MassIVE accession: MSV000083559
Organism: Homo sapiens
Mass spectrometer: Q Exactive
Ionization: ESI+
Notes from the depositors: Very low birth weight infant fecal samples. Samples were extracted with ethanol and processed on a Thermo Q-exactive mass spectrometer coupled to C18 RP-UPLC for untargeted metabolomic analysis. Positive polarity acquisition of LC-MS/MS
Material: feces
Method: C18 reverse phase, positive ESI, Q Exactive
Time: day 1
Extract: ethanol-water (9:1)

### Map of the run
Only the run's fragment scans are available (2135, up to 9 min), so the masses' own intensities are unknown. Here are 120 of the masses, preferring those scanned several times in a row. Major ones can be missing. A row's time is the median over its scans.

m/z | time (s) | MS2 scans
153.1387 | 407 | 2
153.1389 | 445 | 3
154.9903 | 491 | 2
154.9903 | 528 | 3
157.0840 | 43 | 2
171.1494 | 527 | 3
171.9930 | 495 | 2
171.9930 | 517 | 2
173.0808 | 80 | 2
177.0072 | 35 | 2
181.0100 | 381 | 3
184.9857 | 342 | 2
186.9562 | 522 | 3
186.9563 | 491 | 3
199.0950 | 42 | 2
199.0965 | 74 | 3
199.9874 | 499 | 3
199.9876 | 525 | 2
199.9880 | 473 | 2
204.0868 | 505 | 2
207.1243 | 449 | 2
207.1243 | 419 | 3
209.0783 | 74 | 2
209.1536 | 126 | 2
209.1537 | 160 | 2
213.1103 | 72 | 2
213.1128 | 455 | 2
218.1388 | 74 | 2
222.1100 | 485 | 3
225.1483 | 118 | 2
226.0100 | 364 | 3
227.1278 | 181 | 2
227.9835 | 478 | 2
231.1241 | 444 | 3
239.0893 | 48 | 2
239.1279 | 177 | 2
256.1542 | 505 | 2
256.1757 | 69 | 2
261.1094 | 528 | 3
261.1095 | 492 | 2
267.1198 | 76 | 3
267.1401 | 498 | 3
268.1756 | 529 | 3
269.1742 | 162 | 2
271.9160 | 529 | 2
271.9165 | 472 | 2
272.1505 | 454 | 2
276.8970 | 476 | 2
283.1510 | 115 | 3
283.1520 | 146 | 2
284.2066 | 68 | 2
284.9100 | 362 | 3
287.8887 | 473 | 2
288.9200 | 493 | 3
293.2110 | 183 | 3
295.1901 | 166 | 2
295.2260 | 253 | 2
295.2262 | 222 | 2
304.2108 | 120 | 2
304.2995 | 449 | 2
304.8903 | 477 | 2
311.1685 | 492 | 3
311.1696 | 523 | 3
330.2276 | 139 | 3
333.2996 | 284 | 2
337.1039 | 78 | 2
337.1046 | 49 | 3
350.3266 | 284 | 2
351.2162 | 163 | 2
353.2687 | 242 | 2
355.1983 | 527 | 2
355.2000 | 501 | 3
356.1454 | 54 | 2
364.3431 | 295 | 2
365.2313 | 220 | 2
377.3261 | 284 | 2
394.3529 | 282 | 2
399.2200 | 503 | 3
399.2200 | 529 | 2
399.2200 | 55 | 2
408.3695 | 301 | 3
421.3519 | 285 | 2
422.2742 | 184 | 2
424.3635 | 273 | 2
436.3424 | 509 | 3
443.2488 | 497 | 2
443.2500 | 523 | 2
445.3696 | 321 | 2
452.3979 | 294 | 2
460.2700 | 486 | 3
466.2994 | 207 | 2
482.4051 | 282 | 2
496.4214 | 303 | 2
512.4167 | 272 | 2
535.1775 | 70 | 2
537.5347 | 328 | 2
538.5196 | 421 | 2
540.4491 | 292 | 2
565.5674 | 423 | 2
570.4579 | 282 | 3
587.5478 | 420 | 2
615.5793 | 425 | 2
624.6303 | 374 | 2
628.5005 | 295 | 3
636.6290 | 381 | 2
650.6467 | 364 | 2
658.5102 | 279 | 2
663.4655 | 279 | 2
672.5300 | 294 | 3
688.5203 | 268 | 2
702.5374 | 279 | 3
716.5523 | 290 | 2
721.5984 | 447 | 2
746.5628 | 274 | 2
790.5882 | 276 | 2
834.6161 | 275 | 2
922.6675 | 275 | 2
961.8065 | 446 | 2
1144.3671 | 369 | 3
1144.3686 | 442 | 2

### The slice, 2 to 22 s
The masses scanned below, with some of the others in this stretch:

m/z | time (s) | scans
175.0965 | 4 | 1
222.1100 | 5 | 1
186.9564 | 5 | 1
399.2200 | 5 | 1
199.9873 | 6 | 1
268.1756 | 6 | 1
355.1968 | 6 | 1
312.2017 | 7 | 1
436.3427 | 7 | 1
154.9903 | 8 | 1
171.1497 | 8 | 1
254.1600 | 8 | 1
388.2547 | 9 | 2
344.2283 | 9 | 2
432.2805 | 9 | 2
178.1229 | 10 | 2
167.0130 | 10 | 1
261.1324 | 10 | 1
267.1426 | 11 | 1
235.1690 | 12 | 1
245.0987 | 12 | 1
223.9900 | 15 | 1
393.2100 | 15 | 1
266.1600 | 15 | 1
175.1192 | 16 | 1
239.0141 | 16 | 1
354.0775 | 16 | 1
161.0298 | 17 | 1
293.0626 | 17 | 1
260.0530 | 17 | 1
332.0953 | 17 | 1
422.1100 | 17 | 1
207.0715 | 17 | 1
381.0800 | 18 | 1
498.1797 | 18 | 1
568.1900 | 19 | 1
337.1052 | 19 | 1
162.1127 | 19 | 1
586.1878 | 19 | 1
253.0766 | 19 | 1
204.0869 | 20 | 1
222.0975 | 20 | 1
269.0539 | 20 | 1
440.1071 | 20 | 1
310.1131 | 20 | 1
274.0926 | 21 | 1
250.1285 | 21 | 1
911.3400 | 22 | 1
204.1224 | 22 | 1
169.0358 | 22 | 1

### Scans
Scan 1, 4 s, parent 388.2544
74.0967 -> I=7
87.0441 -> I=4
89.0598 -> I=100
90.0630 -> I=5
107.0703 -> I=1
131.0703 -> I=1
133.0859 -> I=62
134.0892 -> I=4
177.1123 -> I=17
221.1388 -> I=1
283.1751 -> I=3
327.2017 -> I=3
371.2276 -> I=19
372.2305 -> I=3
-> [M+NH4]+ of C16H34O9, probably Octaethylene glycol, OCCOCCOCCOCCOCCOCCOCCOCCO. Likely class: Organooxygen compounds.
Candidates for C16H34O9 [M+NH4]+, with the chance of each: Octaethylene glycol, OCCOCCOCCOCCOCCOCCOCCOCCO 0.90 | none of these 0.10
Peaks: 371.2276 C16H35O9+ | 177.1123 C8H17O4+ | 133.0859 C6H13O3+ | 89.0598 C4H9O2+ | 87.0441 C4H7O2+

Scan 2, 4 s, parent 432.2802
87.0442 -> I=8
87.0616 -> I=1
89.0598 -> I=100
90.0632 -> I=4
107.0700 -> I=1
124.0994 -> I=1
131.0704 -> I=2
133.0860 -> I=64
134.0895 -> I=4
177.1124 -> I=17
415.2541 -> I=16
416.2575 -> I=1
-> [M+NH4]+ of C18H38O10, probably Nonaethylene glycol, OCCOCCOCCOCCOCCOCCOCCOCCOCCO.
Candidates for C18H38O10 [M+NH4]+, with the chance of each: Nonaethylene glycol, OCCOCCOCCOCCOCCOCCOCCOCCOCCO 0.88 | none of these 0.12
Peaks: 415.2541 C18H39O10+ | 177.1124 C8H17O4+ | 133.0860 C6H13O3+ | 89.0598 C4H9O2+ | 87.0442 C4H7O2+

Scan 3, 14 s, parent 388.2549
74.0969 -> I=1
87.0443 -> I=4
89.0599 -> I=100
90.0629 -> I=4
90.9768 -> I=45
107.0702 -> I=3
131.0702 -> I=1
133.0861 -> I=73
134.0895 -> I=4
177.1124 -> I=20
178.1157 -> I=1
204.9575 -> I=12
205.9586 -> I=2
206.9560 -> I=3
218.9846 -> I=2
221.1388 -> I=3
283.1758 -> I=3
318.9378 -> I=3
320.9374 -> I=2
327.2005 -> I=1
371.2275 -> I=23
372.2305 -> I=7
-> [M+NH4]+ of C16H34O9, probably Octaethylene glycol, OCCOCCOCCOCCOCCOCCOCCOCCO.
Candidates for C16H34O9 [M+NH4]+, with the chance of each: Octaethylene glycol, OCCOCCOCCOCCOCCOCCOCCOCCO 0.87 | none of these 0.13
Peaks: 371.2275 C16H35O9+ | 177.1124 C8H17O4+ | 133.0861 C6H13O3+ | 89.0599 C4H9O2+ | 87.0443 C4H7O2+

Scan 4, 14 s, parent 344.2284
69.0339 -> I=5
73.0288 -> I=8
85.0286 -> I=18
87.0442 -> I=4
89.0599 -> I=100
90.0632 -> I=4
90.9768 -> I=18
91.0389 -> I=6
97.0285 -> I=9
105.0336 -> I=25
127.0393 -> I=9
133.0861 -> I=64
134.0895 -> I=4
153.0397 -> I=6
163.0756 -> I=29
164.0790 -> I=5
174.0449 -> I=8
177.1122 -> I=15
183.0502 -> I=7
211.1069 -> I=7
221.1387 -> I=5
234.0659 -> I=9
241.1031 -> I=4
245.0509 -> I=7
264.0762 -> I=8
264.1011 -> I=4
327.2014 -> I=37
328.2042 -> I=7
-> [M+NH4]+ of C14H30O8, probably heptaethylene glycol, OCCOCCOCCOCCOCCOCCOCCO.
Candidates for C14H30O8 [M+NH4]+, with the chance of each: heptaethylene glycol, OCCOCCOCCOCCOCCOCCOCCO 0.80 | none of these 0.20
Peaks: 327.2014 C14H31O8+ | 183.0502 C5H11O7+ | 177.1122 C8H17O4+ | 163.0756 C10H11O2+ | 153.0397 C4H9O6+ | 133.0861 C6H13O3+ | 127.0393 C6H7O3+ | 105.0336 C7H5O+ | 97.0285 C5H5O2+ | 91.0389 C3H7O3+ | 89.0599 C4H9O2+ | 85.0286 C4H5O2+ | 73.0288 C3H5O2+ | 69.0339 C4H5O+

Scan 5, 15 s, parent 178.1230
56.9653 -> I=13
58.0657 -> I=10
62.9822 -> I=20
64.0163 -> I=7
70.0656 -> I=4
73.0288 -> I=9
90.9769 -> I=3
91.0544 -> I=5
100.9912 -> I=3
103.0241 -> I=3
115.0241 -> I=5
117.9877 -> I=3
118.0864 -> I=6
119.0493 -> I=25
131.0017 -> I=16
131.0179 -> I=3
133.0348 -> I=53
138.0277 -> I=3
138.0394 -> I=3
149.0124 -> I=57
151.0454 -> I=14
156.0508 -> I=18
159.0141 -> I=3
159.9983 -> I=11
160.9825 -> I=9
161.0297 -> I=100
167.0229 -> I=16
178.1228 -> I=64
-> Ion formula probably C11H16NO+. Some main peaks are unassigned, so the spectrum may be mixed.

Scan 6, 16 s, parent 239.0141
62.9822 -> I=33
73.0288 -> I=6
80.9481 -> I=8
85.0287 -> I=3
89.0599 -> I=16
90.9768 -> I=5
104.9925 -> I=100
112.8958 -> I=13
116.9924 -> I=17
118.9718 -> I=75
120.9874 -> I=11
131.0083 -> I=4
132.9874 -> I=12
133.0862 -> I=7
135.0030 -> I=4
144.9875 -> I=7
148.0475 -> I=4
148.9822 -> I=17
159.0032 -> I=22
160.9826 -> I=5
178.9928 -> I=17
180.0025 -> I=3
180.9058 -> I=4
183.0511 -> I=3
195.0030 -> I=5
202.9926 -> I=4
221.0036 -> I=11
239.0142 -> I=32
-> Precursor loses H2O to 221.0036, C2H4O2 to 178.9928, C6H8O6 to 62.9822. Fragments with one fitting formula: 73.0288 C3H5O2+.

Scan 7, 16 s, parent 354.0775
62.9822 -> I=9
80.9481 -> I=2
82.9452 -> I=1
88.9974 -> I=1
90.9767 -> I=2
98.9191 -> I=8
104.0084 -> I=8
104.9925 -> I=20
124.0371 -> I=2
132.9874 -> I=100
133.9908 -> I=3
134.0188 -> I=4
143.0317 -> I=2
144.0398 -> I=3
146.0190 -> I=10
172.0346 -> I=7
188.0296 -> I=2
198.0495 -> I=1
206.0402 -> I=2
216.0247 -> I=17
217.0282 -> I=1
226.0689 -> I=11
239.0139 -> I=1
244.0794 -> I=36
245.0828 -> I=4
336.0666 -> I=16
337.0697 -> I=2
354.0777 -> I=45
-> Precursor loses H2O to 336.0666. Candidate ion formulas, none certain: C10H16N3O11+, score 0.39.

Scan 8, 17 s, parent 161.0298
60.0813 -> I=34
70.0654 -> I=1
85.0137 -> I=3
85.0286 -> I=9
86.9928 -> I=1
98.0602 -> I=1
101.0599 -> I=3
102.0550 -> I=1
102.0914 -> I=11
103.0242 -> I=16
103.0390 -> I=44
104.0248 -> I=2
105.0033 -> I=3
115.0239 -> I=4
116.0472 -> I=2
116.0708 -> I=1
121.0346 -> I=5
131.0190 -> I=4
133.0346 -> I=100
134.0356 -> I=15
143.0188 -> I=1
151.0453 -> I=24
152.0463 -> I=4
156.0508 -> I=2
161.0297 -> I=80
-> Reads as magnesium adduct ion (MgC4H9O5+).

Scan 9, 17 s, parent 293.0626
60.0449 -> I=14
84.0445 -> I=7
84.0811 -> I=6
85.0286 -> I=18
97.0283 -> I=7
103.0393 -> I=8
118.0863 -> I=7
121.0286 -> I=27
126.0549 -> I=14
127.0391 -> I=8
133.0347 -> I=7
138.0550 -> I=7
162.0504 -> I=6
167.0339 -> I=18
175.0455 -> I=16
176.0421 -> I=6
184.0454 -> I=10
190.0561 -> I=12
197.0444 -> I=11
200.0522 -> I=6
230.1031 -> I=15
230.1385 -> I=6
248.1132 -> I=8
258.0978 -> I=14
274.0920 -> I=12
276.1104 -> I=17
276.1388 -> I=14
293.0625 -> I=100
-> Reads as calcium adduct ion (CaC6H18N2O7Na+).

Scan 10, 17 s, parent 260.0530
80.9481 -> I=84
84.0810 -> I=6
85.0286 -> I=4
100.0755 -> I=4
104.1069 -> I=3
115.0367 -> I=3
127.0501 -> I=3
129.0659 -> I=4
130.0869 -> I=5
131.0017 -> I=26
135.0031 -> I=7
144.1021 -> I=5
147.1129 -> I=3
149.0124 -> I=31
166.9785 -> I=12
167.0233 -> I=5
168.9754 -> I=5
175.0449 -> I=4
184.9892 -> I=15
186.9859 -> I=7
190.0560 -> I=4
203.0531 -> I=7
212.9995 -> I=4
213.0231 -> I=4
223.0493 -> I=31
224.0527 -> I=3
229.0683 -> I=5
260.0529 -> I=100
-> Ion formula probably C6H15NO8P+. A better scan would help confirm this. Some main peaks are unassigned, so the spectrum may be mixed.

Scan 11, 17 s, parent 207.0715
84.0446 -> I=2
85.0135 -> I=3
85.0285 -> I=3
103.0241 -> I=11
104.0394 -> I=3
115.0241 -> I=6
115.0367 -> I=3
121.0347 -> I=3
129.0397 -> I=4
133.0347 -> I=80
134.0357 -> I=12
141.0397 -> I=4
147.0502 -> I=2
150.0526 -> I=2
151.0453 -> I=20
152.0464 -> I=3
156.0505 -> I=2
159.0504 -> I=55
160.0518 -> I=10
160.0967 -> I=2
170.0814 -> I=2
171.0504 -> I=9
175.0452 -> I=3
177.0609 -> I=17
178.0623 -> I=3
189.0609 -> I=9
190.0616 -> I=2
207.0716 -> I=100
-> Precursor loses H2O to 189.0609, CH2O to 177.0609, 2 H2O to 171.0504.

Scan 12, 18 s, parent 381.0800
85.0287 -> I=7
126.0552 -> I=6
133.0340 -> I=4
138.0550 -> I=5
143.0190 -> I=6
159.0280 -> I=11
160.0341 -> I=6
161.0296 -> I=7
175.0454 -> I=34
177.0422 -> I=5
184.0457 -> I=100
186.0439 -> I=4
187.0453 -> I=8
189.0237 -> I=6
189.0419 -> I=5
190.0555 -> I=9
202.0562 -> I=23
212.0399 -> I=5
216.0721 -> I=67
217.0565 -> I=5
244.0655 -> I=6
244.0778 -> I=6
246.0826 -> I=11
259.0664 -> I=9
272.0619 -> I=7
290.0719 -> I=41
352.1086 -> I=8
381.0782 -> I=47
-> Ion formula probably C12H22KO11+. A better scan would help confirm this. Some main peaks are unassigned, so the spectrum may be mixed.

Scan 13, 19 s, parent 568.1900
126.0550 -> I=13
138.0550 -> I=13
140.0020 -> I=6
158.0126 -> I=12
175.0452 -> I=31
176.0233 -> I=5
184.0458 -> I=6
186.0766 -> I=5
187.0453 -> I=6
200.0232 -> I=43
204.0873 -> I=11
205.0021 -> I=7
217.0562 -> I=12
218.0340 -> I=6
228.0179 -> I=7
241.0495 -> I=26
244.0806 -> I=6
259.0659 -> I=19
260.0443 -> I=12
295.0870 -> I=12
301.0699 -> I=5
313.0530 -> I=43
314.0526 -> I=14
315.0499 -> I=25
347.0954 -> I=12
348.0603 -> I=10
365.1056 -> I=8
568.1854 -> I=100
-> Not annotated.

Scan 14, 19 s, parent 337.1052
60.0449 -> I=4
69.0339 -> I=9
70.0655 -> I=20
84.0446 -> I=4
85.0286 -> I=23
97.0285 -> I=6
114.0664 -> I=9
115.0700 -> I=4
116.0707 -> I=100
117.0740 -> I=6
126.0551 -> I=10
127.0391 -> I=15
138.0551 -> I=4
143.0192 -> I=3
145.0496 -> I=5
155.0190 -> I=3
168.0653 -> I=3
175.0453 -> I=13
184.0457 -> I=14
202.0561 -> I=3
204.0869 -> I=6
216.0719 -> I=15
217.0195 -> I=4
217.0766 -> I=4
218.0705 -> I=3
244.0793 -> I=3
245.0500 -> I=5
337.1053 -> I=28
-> Fragments with one fitting formula: 116.0707 C5H10NO2+, 85.0286 C4H5O2+, 70.0655 C4H8N+, 69.0339 C4H5O+. Possible markers: 70.0655 (proline immonium).

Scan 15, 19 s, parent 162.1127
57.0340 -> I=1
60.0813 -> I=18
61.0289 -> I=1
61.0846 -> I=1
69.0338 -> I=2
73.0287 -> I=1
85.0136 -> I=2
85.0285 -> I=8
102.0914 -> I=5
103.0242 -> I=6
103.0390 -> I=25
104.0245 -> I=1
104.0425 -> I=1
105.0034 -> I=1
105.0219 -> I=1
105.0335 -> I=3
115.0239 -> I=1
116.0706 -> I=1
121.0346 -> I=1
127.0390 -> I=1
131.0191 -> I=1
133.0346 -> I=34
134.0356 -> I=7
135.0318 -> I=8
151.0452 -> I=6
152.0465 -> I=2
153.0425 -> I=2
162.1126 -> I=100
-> Composition C7H16NO3+; not identified further.

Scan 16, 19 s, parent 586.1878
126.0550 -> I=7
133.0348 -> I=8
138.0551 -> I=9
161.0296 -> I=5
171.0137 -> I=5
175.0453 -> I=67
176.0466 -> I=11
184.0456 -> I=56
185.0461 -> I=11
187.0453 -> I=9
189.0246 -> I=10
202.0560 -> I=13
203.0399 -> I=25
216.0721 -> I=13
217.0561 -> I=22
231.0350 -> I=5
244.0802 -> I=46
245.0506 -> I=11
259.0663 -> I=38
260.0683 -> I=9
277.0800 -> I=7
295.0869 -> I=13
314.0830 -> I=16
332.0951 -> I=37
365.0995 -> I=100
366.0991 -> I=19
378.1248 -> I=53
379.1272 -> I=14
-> Ion formula probably C27H33NNaO12+. A better scan would help confirm this.
Peaks: 365.0995 C19H18NaO6+ | 332.0951 C11H19NNaO9+ | 259.0663 C7H15O10+ | 245.0506 C6H13O10+ | 244.0802 C8H15NNaO6+ | 217.0561 C5H13O9+ | 216.0721 C5H14NO8+ | 202.0560 C4H12NO8+ | 187.0453 C4H11O8+ | 184.0456 C4H10NO7+ | 138.0551 C7H8NO2+ | 126.0550 C6H8NO2+

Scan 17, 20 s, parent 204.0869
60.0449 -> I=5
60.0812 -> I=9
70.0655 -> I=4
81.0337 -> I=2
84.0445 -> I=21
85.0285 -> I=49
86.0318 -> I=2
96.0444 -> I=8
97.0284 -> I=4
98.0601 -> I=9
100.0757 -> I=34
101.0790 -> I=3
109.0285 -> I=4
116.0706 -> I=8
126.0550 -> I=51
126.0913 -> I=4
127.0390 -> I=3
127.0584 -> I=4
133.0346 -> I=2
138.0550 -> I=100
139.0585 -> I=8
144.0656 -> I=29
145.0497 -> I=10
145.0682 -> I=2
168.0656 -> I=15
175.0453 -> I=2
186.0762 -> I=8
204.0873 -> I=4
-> [M+H-H2O]+ of C8H15NO6; best candidate, uncertain: N-acetylglucosamine, CC(=O)NC1C(O)OC(CO)C(O)C1O.
Candidates, with the chance of each: N-acetylglucosamine, CC(=O)NC1C(O)OC(CO)C(O)C1O as [M+H-H2O]+ 0.56 | N-Acetyl-glucopyranosylamine, CC(=O)NC1OC(CO)C(O)C(O)C1O as [M+H-H2O]+ 0.09 | CC1=NC2C(O1)OC(CO)C(O)C2O as [M+H]+ 0.03 | none of these 0.32
Peaks: 204.0873 C8H14NO5+ precursor | 186.0762 C8H12NO4+ | 168.0656 C8H10NO3+ | 145.0497 C6H9O4+ | 144.0656 C6H10NO3+ | 138.0550 C7H8NO2+ | 126.0550 C6H8NO2+ | 116.0706 C5H10NO2+ | 100.0757 C5H10NO+ | 98.0601 C5H8NO+ | 96.0444 C5H6NO+ | 85.0285 C4H5O2+ | 84.0445 C4H6NO+ | 60.0812 C3H10N+ | 60.0449 C2H6NO+

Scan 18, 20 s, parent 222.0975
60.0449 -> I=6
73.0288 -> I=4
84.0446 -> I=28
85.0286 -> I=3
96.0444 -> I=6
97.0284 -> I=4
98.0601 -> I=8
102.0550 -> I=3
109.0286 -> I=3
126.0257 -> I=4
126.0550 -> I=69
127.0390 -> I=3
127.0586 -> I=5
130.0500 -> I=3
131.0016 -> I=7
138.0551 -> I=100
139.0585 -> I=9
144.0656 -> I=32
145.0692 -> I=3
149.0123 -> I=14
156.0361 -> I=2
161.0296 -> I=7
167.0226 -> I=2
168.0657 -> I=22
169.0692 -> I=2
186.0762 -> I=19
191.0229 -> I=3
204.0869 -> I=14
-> Comes out with scan 17, and the two masses fit one molecule, C8H15NO6, as [M+H-H2O]+ there and [M+H]+ here. Putatively N-acetylglucosamine (C8H15NO6, [M+H]+): CC(=O)NC1C(O)OC(CO)C(O)C1O Alternative with the same formula: N-Acetyl-D-Mannosamine (CC(O)=NC(C=O)C(O)C(O)C(O)CO).
Peaks: 204.0869 C8H14NO5+ | 186.0762 C8H12NO4+ | 168.0657 C8H10NO3+ | 144.0656 C6H10NO3+ | 138.0551 C7H8NO2+ | 127.0390 C6H7O3+ | 126.0550 C6H8NO2+ | 109.0286 C6H5O2+ | 98.0601 C5H8NO+ | 97.0284 C5H5O2+ | 96.0444 C5H6NO+ | 84.0446 C4H6NO+ | 60.0449 C2H6NO+

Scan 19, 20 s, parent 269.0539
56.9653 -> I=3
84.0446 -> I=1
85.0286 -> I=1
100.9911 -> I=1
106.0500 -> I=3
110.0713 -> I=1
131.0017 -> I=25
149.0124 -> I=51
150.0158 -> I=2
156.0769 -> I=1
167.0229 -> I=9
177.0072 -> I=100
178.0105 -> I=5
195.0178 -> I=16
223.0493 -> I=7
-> Likely metal adduct ion.

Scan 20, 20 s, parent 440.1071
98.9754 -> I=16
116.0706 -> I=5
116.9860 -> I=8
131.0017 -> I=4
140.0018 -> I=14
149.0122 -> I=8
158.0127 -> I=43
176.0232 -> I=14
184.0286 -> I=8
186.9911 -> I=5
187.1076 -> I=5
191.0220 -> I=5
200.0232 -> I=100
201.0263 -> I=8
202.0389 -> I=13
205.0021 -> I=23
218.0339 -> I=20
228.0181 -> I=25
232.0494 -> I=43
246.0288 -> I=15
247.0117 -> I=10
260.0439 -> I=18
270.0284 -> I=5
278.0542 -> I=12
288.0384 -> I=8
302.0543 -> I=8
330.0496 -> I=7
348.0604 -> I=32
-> Likely metal adduct ion.

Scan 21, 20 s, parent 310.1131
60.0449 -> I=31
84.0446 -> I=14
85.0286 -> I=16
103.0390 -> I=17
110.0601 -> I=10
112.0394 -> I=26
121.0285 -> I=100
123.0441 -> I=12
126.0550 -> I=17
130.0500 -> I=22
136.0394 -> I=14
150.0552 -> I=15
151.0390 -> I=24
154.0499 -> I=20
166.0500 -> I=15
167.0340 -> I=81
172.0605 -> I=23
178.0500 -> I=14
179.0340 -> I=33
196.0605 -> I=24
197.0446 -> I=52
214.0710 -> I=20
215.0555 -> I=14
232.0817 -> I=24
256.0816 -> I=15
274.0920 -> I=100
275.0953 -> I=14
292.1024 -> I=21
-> Neutral formula C11H19NO9 ([M+H]+); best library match N-acetylneuraminate, SMILES C(O)(C(O)CO)C1OC(O)(C(=O)O)CC(O)C1N=C(C)O. The isomer Aceneuramic acid (CC(=O)NC(C(O)CC(=O)C(=O)O)C(O)C(O)C(O)CO) fits about as well.
Peaks: 292.1024 C11H18NO8+ | 274.0920 C11H16NO7+ | 256.0816 C11H14NO6+ | 232.0817 C9H14NO6+ | 215.0555 C9H11O6+ | 214.0710 C9H12NO5+ | 197.0446 C9H9O5+ | 196.0605 C9H10NO4+ | 179.0340 C9H7O4+ | 178.0500 C9H8NO3+ | 172.0605 C7H10NO4+ | 167.0340 C8H7O4+ | 166.0500 C8H8NO3+ | 154.0499 C7H8NO3+ | 151.0390 C8H7O3+ | 150.0552 C8H8NO2+ | 136.0394 C7H6NO2+ | 130.0500 C5H8NO3+ | 126.0550 C6H8NO2+ | 123.0441 C7H7O2+ | 121.0285 C7H5O2+ | 112.0394 C5H6NO2+ | 110.0601 C6H8NO+ | 103.0390 C4H7O3+ | 85.0286 C4H5O2+ | 84.0446 C4H6NO+ | 60.0449 C2H6NO+

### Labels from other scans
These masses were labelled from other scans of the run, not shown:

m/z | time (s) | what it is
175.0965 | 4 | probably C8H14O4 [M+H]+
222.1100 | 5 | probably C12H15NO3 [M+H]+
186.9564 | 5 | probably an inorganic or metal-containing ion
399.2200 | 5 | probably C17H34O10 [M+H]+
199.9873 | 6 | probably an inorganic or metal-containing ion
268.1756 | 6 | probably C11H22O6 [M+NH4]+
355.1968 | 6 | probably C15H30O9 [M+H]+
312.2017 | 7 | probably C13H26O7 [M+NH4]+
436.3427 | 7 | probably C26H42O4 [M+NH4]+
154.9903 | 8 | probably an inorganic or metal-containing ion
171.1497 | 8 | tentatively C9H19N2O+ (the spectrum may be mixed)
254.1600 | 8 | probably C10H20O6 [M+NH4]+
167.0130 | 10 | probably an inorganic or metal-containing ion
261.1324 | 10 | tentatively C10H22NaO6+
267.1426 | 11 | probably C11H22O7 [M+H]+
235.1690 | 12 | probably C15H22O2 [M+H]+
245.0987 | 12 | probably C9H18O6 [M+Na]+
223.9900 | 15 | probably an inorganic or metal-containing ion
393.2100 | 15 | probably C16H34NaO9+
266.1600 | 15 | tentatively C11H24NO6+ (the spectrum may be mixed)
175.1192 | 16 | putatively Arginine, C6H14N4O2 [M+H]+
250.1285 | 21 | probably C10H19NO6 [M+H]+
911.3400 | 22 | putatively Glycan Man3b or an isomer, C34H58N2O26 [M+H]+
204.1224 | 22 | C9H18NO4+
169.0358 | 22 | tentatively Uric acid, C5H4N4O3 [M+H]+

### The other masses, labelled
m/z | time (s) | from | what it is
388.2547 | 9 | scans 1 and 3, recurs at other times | likely Octaethylene glycol, C16H34O9 [M+NH4]+, usually a lab contaminant (perhaps background, or a peak's tail)
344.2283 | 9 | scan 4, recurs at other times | likely heptaethylene glycol, C14H30O8 [M+NH4]+, usually a lab contaminant (perhaps background, or a peak's tail)
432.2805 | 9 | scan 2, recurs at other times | likely Nonaethylene glycol, C18H38O10 [M+NH4]+, usually a lab contaminant (perhaps background, or a peak's tail)
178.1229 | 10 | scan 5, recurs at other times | tentatively C11H16NO+ (the spectrum may be mixed) (perhaps background, or a peak's tail)
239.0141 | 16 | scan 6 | unassigned
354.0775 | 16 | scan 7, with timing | probably [M+2Na-H]+ of the molecule that gives 310.1131 (putatively N-acetylneuraminate or an isomer)
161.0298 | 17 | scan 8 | probably a magnesium adduct ion
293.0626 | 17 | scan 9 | probably a calcium adduct ion
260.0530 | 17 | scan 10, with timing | tentatively C6H15NO8P+ (the spectrum may be mixed), though it may just be [M+K]+ of the molecule that gives 222.0975 (putatively N-acetylglucosamine or an isomer)
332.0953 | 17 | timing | probably [M+Na]+ of the molecule that gives 310.1131 (putatively N-acetylneuraminate or an isomer)
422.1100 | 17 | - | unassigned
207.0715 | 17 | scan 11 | unassigned
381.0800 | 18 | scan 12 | tentatively C12H22KO11+ (the spectrum may be mixed)
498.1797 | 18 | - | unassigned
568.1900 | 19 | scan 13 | unassigned
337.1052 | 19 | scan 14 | unassigned
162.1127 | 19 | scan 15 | probably C7H16NO3+
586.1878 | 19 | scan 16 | tentatively C27H33NNaO12+
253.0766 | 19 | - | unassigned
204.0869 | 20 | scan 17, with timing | probably [M+H-H2O]+ of the molecule that gives 222.0975 (putatively N-acetylglucosamine or an isomer)
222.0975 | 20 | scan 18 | putatively N-acetylglucosamine or an isomer, C8H15NO6 [M+H]+
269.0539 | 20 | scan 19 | probably a metal adduct ion
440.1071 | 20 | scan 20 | probably a metal adduct ion
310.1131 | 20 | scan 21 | putatively N-acetylneuraminate or an isomer, C11H19NO9 [M+H]+
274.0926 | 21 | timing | probably [M+H-2H2O]+ of the molecule that gives 310.1131 (putatively N-acetylneuraminate or an isomer)

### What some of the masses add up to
- At 20 s, 2 masses probably come from one molecule, putatively N-acetylglucosamine or an isomer (C8H15NO6): 222.0975 [M+H]+ and 204.0869 [M+H-H2O]+.
- At 20 s, 4 masses probably come from one molecule, putatively N-acetylneuraminate or an isomer (C11H19NO9): 310.1131 [M+H]+, 332.0953 [M+Na]+, 274.0926 [M+H-2H2O]+ and 354.0775 [M+2Na-H]+.